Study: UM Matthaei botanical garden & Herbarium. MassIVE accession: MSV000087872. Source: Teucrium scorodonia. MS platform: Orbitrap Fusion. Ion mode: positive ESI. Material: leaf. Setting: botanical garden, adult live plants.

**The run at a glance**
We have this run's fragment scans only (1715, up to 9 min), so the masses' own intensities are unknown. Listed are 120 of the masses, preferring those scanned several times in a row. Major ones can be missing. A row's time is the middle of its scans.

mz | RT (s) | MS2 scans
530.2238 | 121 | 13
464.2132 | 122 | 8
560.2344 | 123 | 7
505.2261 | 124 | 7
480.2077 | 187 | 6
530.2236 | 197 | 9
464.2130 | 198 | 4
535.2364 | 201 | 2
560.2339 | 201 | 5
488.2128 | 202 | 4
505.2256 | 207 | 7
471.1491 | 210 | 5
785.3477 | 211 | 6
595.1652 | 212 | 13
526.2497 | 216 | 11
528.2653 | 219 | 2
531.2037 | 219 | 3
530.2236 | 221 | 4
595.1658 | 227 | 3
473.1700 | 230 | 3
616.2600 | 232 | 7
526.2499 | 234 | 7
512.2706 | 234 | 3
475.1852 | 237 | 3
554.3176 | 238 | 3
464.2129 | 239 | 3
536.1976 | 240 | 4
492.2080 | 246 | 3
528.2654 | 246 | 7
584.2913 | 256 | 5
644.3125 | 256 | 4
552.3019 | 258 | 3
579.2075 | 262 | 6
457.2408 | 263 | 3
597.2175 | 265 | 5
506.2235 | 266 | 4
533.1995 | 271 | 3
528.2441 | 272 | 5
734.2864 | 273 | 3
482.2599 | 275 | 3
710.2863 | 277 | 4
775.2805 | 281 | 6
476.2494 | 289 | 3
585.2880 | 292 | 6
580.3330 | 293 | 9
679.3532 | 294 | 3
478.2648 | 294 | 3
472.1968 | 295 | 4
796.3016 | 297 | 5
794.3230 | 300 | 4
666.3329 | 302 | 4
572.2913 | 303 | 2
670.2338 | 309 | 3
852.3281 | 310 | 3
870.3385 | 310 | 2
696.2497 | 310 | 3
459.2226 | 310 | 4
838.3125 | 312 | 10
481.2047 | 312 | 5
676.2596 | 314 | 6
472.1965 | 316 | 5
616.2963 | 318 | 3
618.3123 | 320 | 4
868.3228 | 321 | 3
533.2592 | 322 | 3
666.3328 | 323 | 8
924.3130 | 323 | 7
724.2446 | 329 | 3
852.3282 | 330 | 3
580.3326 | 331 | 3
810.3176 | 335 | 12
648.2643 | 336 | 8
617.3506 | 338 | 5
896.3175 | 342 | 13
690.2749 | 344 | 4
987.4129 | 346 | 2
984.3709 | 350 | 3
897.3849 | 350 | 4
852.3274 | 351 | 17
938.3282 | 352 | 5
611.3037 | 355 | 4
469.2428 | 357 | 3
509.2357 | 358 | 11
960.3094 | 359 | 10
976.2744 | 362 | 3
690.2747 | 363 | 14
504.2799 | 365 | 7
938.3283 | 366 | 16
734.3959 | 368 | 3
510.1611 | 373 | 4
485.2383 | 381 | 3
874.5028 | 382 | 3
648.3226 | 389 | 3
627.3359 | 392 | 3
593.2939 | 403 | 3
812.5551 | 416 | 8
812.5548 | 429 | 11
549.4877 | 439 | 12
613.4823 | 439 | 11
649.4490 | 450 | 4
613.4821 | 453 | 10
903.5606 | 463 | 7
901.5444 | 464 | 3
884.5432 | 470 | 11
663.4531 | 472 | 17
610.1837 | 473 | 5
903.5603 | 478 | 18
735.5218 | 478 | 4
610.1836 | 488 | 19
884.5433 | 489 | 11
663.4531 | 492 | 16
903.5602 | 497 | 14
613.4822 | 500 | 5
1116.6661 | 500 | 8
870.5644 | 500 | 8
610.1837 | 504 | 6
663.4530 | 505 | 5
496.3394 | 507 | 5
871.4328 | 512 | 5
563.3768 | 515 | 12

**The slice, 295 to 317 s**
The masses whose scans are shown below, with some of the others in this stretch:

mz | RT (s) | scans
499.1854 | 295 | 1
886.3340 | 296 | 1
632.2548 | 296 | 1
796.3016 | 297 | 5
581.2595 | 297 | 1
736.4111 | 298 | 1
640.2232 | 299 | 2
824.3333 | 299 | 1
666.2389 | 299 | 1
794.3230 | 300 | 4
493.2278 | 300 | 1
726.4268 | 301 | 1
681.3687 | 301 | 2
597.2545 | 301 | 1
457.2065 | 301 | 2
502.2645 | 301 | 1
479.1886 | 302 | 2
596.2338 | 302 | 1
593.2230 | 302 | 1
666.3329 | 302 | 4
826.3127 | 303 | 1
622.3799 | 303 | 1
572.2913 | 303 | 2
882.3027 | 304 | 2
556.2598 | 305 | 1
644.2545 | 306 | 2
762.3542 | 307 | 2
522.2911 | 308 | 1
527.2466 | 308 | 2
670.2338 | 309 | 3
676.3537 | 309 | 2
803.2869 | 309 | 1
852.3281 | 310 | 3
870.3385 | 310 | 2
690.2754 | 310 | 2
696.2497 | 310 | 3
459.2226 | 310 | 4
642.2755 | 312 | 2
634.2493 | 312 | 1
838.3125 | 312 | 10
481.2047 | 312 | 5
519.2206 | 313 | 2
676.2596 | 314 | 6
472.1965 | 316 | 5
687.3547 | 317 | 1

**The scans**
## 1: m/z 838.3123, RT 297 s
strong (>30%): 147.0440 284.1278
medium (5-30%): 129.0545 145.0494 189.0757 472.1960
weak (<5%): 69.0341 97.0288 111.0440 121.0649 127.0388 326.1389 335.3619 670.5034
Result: C39H52NO19+; most likely C39H51NO19 as [M+H]+. No structure assigned. Confidence 0.97. Class: Organooxygen compounds.
Assigned peaks: 69.0341 C4H5O+; 97.0288 C5H5O2+; 129.0545 C6H9O3+; 145.0494 C6H9O4+; 147.0440 C9H7O2+; 189.0757 C8H13O5+; 284.1278 C17H18NO3+; 472.1960 C25H30NO8+

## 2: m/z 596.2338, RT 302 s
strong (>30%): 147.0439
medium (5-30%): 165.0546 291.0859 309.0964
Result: C28H38NO13+; most likely C28H34O13 as [M+NH4]+. No structure assigned. Confidence 0.99. Class: Cinnamic acids and derivatives.
Assigned peaks: 147.0439 C9H7O2+; 165.0546 C9H9O3+; 291.0859 C15H15O6+; 309.0964 C15H17O7+

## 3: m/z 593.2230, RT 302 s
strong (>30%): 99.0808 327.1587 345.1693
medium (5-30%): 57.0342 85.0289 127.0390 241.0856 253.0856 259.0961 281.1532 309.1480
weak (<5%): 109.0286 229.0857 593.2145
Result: C29H37O13+; most likely C29H36O13 as [M+H]+. No structure assigned. Confidence 0.96.
Assigned peaks: 57.0342 C3H5O+; 85.0289 C4H5O2+; 99.0808 C6H11O+; 109.0286 C6H5O2+; 229.0857 C14H13O3+; 241.0856 C15H13O3+; 253.0856 C16H13O3+; 259.0961 C15H15O4+; 281.1532 C19H21O2+; 309.1480 C20H21O3+; 327.1587 C20H23O4+; 345.1693 C20H25O5+

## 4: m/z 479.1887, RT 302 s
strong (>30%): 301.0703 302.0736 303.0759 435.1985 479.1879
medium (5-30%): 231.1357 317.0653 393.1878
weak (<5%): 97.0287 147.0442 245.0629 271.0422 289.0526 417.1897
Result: C22H32NaO10+; most likely C22H32O10 as [M+Na]+. No structure assigned.

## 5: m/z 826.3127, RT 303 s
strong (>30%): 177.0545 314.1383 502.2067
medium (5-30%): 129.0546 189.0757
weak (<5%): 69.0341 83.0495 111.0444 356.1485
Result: C38H52NO19+; most likely C38H51NO19 as [M+H]+. No structure assigned. Confidence 0.99. Class: Organooxygen compounds.
Assigned peaks: 129.0546 C6H9O3+; 177.0545 C10H9O3+; 189.0757 C8H13O5+; 314.1383 C18H20NO4+; 356.1485 C20H22NO5+; 502.2067 C26H32NO9+

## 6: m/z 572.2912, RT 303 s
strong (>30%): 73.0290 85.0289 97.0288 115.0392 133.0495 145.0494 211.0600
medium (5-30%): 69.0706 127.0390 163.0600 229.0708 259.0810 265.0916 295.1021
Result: C24H46NO14+; most likely C24H42O14 as [M+NH4]+. No structure assigned. Confidence 0.99.
Assigned peaks: 69.0706 C5H9+; 73.0290 C3H5O2+; 85.0289 C4H5O2+; 97.0288 C5H5O2+; 115.0392 C5H7O3+; 133.0495 C5H9O4+; 145.0494 C6H9O4+; 163.0600 C6H11O5+; 211.0600 C10H11O5+; 229.0708 C10H13O6+; 259.0810 C11H15O7+; 265.0916 C10H17O8+; 295.1021 C11H19O9+

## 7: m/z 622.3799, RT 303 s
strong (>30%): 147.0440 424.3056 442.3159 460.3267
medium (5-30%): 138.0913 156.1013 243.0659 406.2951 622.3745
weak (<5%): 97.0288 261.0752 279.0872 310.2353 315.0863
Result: C30H56NO12+; most likely C30H55NO12 as [M+H]+. No structure assigned. Confidence 0.71.
Assigned peaks: 97.0288 C5H5O2+; 138.0913 C8H12NO+; 147.0440 C9H7O2+; 156.1013 C8H14NO2+; 243.0659 C14H11O4+; 261.0752 C14H13O5+; 424.3056 C24H42NO5+; 442.3159 C24H44NO6+; 460.3267 C24H46NO7+; 622.3745 C30H56NO12+ precursor

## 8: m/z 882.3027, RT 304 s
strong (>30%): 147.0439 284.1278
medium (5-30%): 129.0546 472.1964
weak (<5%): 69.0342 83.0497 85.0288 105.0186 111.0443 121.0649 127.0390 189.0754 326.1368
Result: C40H52NO21+; most likely C40H51NO21 as [M+H]+. No structure assigned. Confidence 0.96. Class: Organooxygen compounds.
Assigned peaks: 129.0546 C6H9O3+; 147.0439 C9H7O2+; 284.1278 C17H18NO3+; 472.1964 C25H30NO8+

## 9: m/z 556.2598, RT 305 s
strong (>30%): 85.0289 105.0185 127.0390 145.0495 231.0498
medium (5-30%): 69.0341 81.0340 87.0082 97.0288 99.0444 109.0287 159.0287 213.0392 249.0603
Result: C23H42NO14+; most likely C23H38O14 as [M+NH4]+. No structure assigned. Confidence 0.99.
Assigned peaks: 69.0341 C4H5O+; 81.0340 C5H5O+; 85.0289 C4H5O2+; 87.0082 C3H3O3+; 97.0288 C5H5O2+; 99.0444 C5H7O2+; 105.0185 C3H5O4+; 109.0287 C6H5O2+; 145.0495 C6H9O4+; 159.0287 C6H7O5+; 213.0392 C9H9O6+; 231.0498 C9H11O7+; 249.0603 C9H13O8+

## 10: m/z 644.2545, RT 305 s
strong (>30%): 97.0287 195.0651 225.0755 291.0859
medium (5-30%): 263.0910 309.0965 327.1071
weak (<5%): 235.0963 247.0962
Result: [M+NH4]+ of C29H38O15; a weak lead is COc1cc(C(=O)OCC2(O)COC(OCC3OC(OCCc4ccc(O)cc4)C(O)C(O)C3O)C2O)cc(OC)c1OC or something close to it. Confidence 0.52. Class: Tannins.
Chance of each structure for C29H38O15 [M+NH4]+: COc1cc(C(=O)OCC2(O)COC(OCC3OC(OCCc4ccc(O)cc4)C(O)C(O)C3O)C2O)cc(OC)c1OC 0.24; other 0.76
Assigned peaks: 97.0287 C5H5O2+; 195.0651 C10H11O4+; 225.0755 C11H13O5+; 235.0963 C13H15O4+; 263.0910 C14H15O5+; 291.0859 C15H15O6+; 309.0965 C15H17O7+; 327.1071 C15H19O8+

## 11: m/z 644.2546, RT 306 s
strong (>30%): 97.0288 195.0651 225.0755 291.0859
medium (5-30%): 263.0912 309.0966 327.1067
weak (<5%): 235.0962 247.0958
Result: [M+NH4]+ of C29H38O15; a weak lead is COc1cc(C(=O)OCC2(O)COC(OCC3OC(OCCc4ccc(O)cc4)C(O)C(O)C3O)C2O)cc(OC)c1OC or something close to it. Confidence 0.52. Class: Tannins.
Chance of each structure for C29H38O15 [M+NH4]+: COc1cc(C(=O)OCC2(O)COC(OCC3OC(OCCc4ccc(O)cc4)C(O)C(O)C3O)C2O)cc(OC)c1OC 0.24; other 0.76
Assigned peaks: 97.0288 C5H5O2+; 195.0651 C10H11O4+; 225.0755 C11H13O5+; 235.0962 C13H15O4+; 263.0912 C14H15O5+; 291.0859 C15H15O6+; 309.0966 C15H17O7+; 327.1067 C15H19O8+

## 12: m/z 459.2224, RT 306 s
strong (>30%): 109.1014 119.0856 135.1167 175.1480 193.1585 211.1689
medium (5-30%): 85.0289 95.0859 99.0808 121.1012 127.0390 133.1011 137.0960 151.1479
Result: [M+H]+ of C22H34O10; a weak lead is CC1=CC(=O)CC(C)(C)C1CCC(C)OC1OC(COC(=O)CC(=O)O)C(O)C(O)C1O or something close to it. Confidence 0.70. Class: Fatty Acyls.
Assigned peaks: 85.0289 C4H5O2+; 95.0859 C7H11+; 99.0808 C6H11O+; 109.1014 C8H13+; 119.0856 C9H11+; 121.1012 C9H13+; 133.1011 C10H13+; 135.1167 C10H15+; 137.0960 C9H13O+; 151.1479 C11H19+; 175.1480 C13H19+; 193.1585 C13H21O+; 211.1689 C13H23O2+

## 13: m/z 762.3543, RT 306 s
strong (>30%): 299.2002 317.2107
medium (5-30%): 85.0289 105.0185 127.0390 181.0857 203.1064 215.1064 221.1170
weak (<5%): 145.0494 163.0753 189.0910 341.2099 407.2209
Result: C35H56NO17+; most likely C35H52O17 as [M+NH4]+. No structure assigned. Confidence 0.98. Class: Prenol lipids.
Assigned peaks: 85.0289 C4H5O2+; 105.0185 C3H5O4+; 145.0494 C6H9O4+; 181.0857 C10H13O3+; 189.0910 C12H13O2+; 203.1064 C13H15O2+; 215.1064 C14H15O2+; 221.1170 C13H17O3+; 299.2002 C20H27O2+; 317.2107 C20H29O3+

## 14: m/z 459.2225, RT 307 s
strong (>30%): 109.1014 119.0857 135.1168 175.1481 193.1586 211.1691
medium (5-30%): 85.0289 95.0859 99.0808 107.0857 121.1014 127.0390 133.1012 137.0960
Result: [M+H]+ of C22H34O10; a weak lead is CC1=CC(=O)CC(C)(C)C1CCC(C)OC1OC(COC(=O)CC(=O)O)C(O)C(O)C1O or something close to it. Confidence 0.70. Class: Fatty Acyls.
Assigned peaks: 85.0289 C4H5O2+; 95.0859 C7H11+; 99.0808 C6H11O+; 107.0857 C8H11+; 109.1014 C8H13+; 119.0857 C9H11+; 121.1014 C9H13+; 133.1012 C10H13+; 135.1168 C10H15+; 137.0960 C9H13O+; 175.1481 C13H19+; 193.1586 C13H21O+; 211.1691 C13H23O2+

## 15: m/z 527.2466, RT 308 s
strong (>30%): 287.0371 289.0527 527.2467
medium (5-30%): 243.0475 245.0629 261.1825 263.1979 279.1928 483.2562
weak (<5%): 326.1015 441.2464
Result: C24H40NaO11+; most likely C24H40O11 as [M+Na]+. No structure assigned. Confidence 0.89.
Assigned peaks: 243.0475 C8H12NaO7+; 245.0629 C8H14NaO7+; 261.1825 C15H26NaO2+; 263.1979 C15H28NaO2+; 279.1928 C15H28NaO3+; 287.0371 C9H12NaO9+; 289.0527 C9H14NaO9+; 441.2464 C21H38NaO8+ loss of C3H2O3; 483.2562 C23H40NaO9+ loss of CO2; 527.2467 C24H40NaO11+ precursor

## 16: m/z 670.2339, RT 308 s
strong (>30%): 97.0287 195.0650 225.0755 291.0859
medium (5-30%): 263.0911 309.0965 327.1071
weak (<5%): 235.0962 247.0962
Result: Best ion formula, uncertain: C30H40NO16+. Confidence 0.51.
Assigned peaks: 97.0287 C5H5O2+; 195.0650 C10H11O4+; 225.0755 C11H13O5+; 235.0962 C13H15O4+; 263.0911 C14H15O5+; 291.0859 C15H15O6+; 309.0965 C15H17O7+; 327.1071 C15H19O8+

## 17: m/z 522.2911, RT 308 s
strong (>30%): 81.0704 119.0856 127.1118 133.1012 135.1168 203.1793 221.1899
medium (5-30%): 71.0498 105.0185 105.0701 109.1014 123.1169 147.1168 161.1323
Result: Appears at about the same time as scan 15, and the two masses fit one molecule, C24H40O11, as [M+Na]+ there and [M+NH4]+ here. The ion is then C24H44NO11+.
Assigned peaks: 71.0498 C4H7O+; 81.0704 C6H9+; 105.0185 C3H5O4+; 105.0701 C8H9+; 109.1014 C8H13+; 119.0856 C9H11+; 123.1169 C9H15+; 127.1118 C8H15O+; 133.1012 C10H13+; 135.1168 C10H15+; 147.1168 C11H15+; 161.1323 C12H17+; 203.1793 C15H23+; 221.1899 C15H25O+

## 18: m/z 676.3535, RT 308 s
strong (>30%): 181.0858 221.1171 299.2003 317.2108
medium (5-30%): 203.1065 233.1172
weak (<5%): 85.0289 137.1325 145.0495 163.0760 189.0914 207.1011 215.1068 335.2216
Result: [M+NH4]+ of C32H50O14; a weak lead is CC(CO)c1cc2c(c(O)c1OC1OC(CO)C(O)C(O)C1O)C1(C)CCC(OC3OC(CO)C(O)C(O)C3O)C(C)(C)C1CC2 or something close to it. Confidence 0.50. Class: Prenol lipids.
Assigned peaks: 85.0289 C4H5O2+; 145.0495 C6H9O4+; 163.0760 C10H11O2+; 181.0858 C10H13O3+; 203.1065 C13H15O2+; 215.1068 C14H15O2+; 221.1171 C13H17O3+; 233.1172 C14H17O3+; 299.2003 C20H27O2+; 317.2108 C20H29O3+

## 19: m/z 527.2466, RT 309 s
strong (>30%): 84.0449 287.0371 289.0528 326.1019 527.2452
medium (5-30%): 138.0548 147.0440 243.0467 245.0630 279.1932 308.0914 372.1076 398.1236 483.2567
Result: C24H40NaO11+; most likely C24H40O11 as [M+Na]+. No structure assigned. This scan alone may not settle the call. Confidence 0.82.
Assigned peaks: 147.0440 C9H7O2+; 245.0630 C8H14NaO7+; 279.1932 C15H28NaO3+; 287.0371 C9H12NaO9+; 289.0528 C9H14NaO9+; 483.2567 C23H40NaO9+ loss of CO2; 527.2452 C24H40NaO11+ precursor

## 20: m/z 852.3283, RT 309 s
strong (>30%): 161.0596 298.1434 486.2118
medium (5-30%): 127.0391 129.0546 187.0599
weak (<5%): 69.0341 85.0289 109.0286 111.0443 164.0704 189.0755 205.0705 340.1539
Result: C40H54NO19+; most likely C40H53NO19 as [M+H]+. No structure assigned. Confidence 0.99. Class: Organooxygen compounds.
Assigned peaks: 129.0546 C6H9O3+; 161.0596 C10H9O2+; 187.0599 C8H11O5+; 189.0755 C8H13O5+; 298.1434 C18H20NO3+; 486.2118 C26H32NO8+

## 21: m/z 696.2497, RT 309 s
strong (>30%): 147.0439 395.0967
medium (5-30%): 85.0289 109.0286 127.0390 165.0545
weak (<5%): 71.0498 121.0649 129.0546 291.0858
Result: C32H42NO16+; most likely C32H38O16 as [M+NH4]+. No structure assigned. Confidence 0.99. Class: Cinnamic acids and derivatives.
Assigned peaks: 71.0498 C4H7O+; 85.0289 C4H5O2+; 109.0286 C6H5O2+; 147.0439 C9H7O2+; 165.0545 C9H9O3+; 395.0967 C18H19O10+

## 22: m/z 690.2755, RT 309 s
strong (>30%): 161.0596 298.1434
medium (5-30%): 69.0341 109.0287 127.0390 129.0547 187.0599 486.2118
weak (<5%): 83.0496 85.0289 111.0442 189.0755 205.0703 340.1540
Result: C34H44NO14+; most likely C34H43NO14 as [M+H]+. No structure assigned. Confidence 0.99. Class: Organooxygen compounds.
Assigned peaks: 69.0341 C4H5O+; 109.0287 C6H5O2+; 129.0547 C6H9O3+; 161.0596 C10H9O2+; 187.0599 C8H11O5+; 298.1434 C18H20NO3+; 486.2118 C26H32NO8+

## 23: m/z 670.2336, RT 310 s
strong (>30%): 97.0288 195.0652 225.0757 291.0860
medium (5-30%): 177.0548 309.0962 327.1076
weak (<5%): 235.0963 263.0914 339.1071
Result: Best ion formula, uncertain: C30H40NO16+. Confidence 0.51.
Assigned peaks: 97.0288 C5H5O2+; 177.0548 C10H9O3+; 195.0652 C10H11O4+; 225.0757 C11H13O5+; 235.0963 C13H15O4+; 263.0914 C14H15O5+; 291.0860 C15H15O6+; 309.0962 C15H17O7+; 327.1076 C15H19O8+; 339.1071 C16H19O8+

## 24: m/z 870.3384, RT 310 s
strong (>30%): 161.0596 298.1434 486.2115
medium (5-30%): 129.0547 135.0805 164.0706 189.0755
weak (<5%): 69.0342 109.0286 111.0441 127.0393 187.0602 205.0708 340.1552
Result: Best ion formula, uncertain: C40H56NO20+. This ion alone may not settle the call. Confidence 0.69.
Assigned peaks: 111.0441 C6H7O2+; 129.0547 C6H9O3+; 135.0805 C9H11O+; 161.0596 C10H9O2+; 164.0706 C9H10NO2+; 187.0602 C8H11O5+; 189.0755 C8H13O5+; 205.0708 C8H13O6+; 298.1434 C18H20NO3+; 340.1552 C20H22NO4+; 486.2115 C26H32NO8+

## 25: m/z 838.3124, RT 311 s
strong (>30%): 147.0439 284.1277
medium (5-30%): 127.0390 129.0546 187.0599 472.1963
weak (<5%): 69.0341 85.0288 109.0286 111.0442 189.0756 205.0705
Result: C39H52NO19+; most likely C39H51NO19 as [M+H]+. No structure assigned. Confidence 0.98. Class: Organooxygen compounds.
Assigned peaks: 129.0546 C6H9O3+; 147.0439 C9H7O2+; 187.0599 C8H11O5+; 205.0705 C8H13O6+; 284.1277 C17H18NO3+; 472.1963 C25H30NO8+

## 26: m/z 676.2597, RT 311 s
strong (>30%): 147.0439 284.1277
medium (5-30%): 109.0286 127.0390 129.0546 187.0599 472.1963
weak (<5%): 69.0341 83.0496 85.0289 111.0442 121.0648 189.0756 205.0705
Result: C33H42NO14+; most likely C33H41NO14 as [M+H]+. No structure assigned. Confidence 0.98.
Assigned peaks: 69.0341 C4H5O+; 109.0286 C6H5O2+; 129.0546 C6H9O3+; 147.0439 C9H7O2+; 187.0599 C8H11O5+; 205.0705 C8H13O6+; 284.1277 C17H18NO3+; 472.1963 C25H30NO8+

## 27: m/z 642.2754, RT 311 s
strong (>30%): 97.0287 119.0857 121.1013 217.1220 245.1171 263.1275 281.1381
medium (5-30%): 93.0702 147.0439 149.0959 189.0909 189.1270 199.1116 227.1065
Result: C30H44NO14+; most likely C30H40O14 as [M+NH4]+. No structure assigned. Confidence 0.97.
Assigned peaks: 93.0702 C7H9+; 97.0287 C5H5O2+; 119.0857 C9H11+; 121.1013 C9H13+; 147.0439 C9H7O2+; 149.0959 C10H13O+; 189.0909 C12H13O2+; 189.1270 C13H17O+; 199.1116 C14H15O+; 217.1220 C14H17O2+; 227.1065 C15H15O2+; 245.1171 C15H17O3+; 263.1275 C15H19O4+; 281.1381 C15H21O5+

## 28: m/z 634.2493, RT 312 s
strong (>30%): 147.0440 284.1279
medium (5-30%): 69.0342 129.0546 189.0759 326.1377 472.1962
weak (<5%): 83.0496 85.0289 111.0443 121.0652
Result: C31H40NO13+; most likely C31H39NO13 as [M+H]+. No structure assigned. Confidence 0.99. Class: Organooxygen compounds.
Assigned peaks: 69.0342 C4H5O+; 129.0546 C6H9O3+; 147.0440 C9H7O2+; 189.0759 C8H13O5+; 284.1279 C17H18NO3+; 326.1377 C19H20NO4+; 472.1962 C25H30NO8+

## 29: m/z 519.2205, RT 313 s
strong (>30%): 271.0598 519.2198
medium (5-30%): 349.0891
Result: Best ion formula, uncertain: C25H36NaO10+. Confidence 0.64.
Assigned peaks: 271.0598 C15H11O5+; 349.0891 C15H18NaO8+; 519.2198 C25H36NaO10+ precursor

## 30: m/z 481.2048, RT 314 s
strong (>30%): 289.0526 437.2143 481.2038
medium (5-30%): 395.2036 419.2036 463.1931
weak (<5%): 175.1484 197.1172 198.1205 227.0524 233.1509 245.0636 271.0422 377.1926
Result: Appears at about the same time as scan 12, and together they fit one molecule, C22H34O10, as [M+H]+ there and [M+Na]+ here. That would make the ion C22H34NaO10+.
Chance of each structure for C22H34O10 [M+Na]+: CC1=CC(O)CC(C)(C)C1C=CC(C)OC1OC(COC(=O)CC(=O)O)C(O)C(O)C1O (in silico) 0.10; CC1=C(C=CC(C)O)C(C)(C)CC(OC2OC(COC(=O)CC(=O)O)C(O)C(O)C2O)C1 (in silico) 0.04; other 0.86
Assigned peaks: 197.1172 C11H17O3+; 233.1509 C13H22NaO2+; 245.0636 C8H14NaO7+; 289.0526 C9H14NaO9+; 395.2036 C19H32NaO7+ loss of C3H2O3; 419.2036 C21H32NaO7+ loss of CH2O3; 437.2143 C21H34NaO8+ loss of CO2; 463.1931 C22H32NaO9+ loss of H2O; 481.2038 C22H34NaO10+ precursor

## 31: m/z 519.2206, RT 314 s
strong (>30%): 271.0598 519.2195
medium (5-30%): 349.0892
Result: Best ion formula, uncertain: C25H36NaO10+. Confidence 0.64.
Assigned peaks: 271.0598 C15H11O5+; 349.0892 C15H18NaO8+; 519.2195 C25H36NaO10+ precursor

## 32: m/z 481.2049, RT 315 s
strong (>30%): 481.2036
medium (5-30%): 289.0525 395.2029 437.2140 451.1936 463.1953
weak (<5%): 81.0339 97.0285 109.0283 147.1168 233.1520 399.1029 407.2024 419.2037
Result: Appears at about the same time as scan 12, and together they fit one molecule, C22H34O10, as [M+H]+ there and [M+Na]+ here. So this ion is probably C22H34NaO10+.
Assigned peaks: 81.0339 C5H5O+; 97.0285 C5H5O2+; 109.0283 C6H5O2+; 147.1168 C11H15+; 233.1520 C13H22NaO2+; 289.0525 C9H14NaO9+; 395.2029 C19H32NaO7+ loss of C3H2O3; 419.2037 C21H32NaO7+ loss of CH2O3; 437.2140 C21H34NaO8+ loss of CO2; 451.1936 C21H32NaO9+ loss of CH2O; 463.1953 C22H32NaO9+ loss of H2O; 481.2036 C22H34NaO10+ precursor

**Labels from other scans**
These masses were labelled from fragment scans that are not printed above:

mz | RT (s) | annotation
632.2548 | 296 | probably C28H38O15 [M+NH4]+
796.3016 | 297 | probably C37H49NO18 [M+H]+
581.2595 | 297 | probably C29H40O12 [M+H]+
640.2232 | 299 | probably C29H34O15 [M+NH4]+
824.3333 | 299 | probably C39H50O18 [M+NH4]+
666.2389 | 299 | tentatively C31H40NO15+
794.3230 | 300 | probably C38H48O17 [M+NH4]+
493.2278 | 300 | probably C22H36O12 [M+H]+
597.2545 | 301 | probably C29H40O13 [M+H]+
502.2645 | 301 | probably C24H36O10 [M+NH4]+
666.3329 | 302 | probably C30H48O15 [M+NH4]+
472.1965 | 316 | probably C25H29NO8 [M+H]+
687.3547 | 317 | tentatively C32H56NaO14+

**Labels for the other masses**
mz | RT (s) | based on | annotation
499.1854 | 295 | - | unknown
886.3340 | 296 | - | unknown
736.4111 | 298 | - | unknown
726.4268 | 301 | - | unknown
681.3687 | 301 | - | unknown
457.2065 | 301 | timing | probably [M+H]+ of the molecule that gives 479.1886 (C22H32O10)
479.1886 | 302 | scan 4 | probably C22H32O10 [M+Na]+
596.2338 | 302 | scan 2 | probably C28H34O13 [M+NH4]+
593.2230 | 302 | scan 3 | probably C29H36O13 [M+H]+
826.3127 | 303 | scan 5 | probably C38H51NO19 [M+H]+
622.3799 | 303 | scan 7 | probably C30H55NO12 [M+H]+
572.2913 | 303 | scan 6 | probably C24H42O14 [M+NH4]+
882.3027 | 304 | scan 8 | probably C40H51NO21 [M+H]+
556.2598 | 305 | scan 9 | probably C23H38O14 [M+NH4]+
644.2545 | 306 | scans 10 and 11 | tentatively COc1cc(C(=O)OCC2(O)COC(OCC3OC(OCCc4ccc(O)cc4)C(O)C(O)C3O)C2O)cc(OC)c1OC or an isomer, C29H38O15 [M+NH4]+
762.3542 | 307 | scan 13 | probably C35H52O17 [M+NH4]+
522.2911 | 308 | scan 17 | probably C24H40O11 [M+NH4]+
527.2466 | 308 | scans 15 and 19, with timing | probably [M+Na]+ of the molecule that gives 522.2911 (C24H40O11)
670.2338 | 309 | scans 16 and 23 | tentatively C30H40NO16+
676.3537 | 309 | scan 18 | tentatively CC(CO)c1cc2c(c(O)c1OC1OC(CO)C(O)C(O)C1O)C1(C)CCC(OC3OC(CO)C(O)C(O)C3O)C(C)(C)C1CC2 or an isomer, C32H50O14 [M+NH4]+
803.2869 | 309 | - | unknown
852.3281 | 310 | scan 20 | probably C40H53NO19 [M+H]+
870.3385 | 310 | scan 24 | tentatively C40H56NO20+
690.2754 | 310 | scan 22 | probably C34H43NO14 [M+H]+
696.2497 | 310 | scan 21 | probably C32H38O16 [M+NH4]+
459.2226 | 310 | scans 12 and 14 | tentatively CC1=CC(=O)CC(C)(C)C1CCC(C)OC1OC(COC(=O)CC(=O)O)C(O)C(O)C1O or an isomer, C22H34O10 [M+H]+
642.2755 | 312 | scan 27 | probably C30H40O14 [M+NH4]+
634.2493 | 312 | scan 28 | probably C31H39NO13 [M+H]+
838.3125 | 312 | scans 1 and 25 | probably C39H51NO19 [M+H]+
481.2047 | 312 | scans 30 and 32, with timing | probably [M+Na]+ of the molecule that gives 459.2226 (C22H34O10)
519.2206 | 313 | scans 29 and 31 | tentatively C25H36NaO10+
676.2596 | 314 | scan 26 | probably C33H41NO14 [M+H]+

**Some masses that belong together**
- At 302 s, 2 masses probably come from one molecule, C22H32O10: 479.1886 [M+Na]+ and 457.2065 [M+H]+.
- At 308 s, 2 masses probably come from one molecule, C24H40O11: 522.2911 [M+NH4]+ and 527.2466 [M+Na]+.
- At 310 s, 2 masses probably come from one molecule, tentatively CC1=CC(=O)CC(C)(C)C1CCC(C)OC1OC(COC(=O)CC(=O)O)C(O)C(O)C1O or an isomer (C22H34O10): 459.2226 [M+H]+ and 481.2047 [M+Na]+.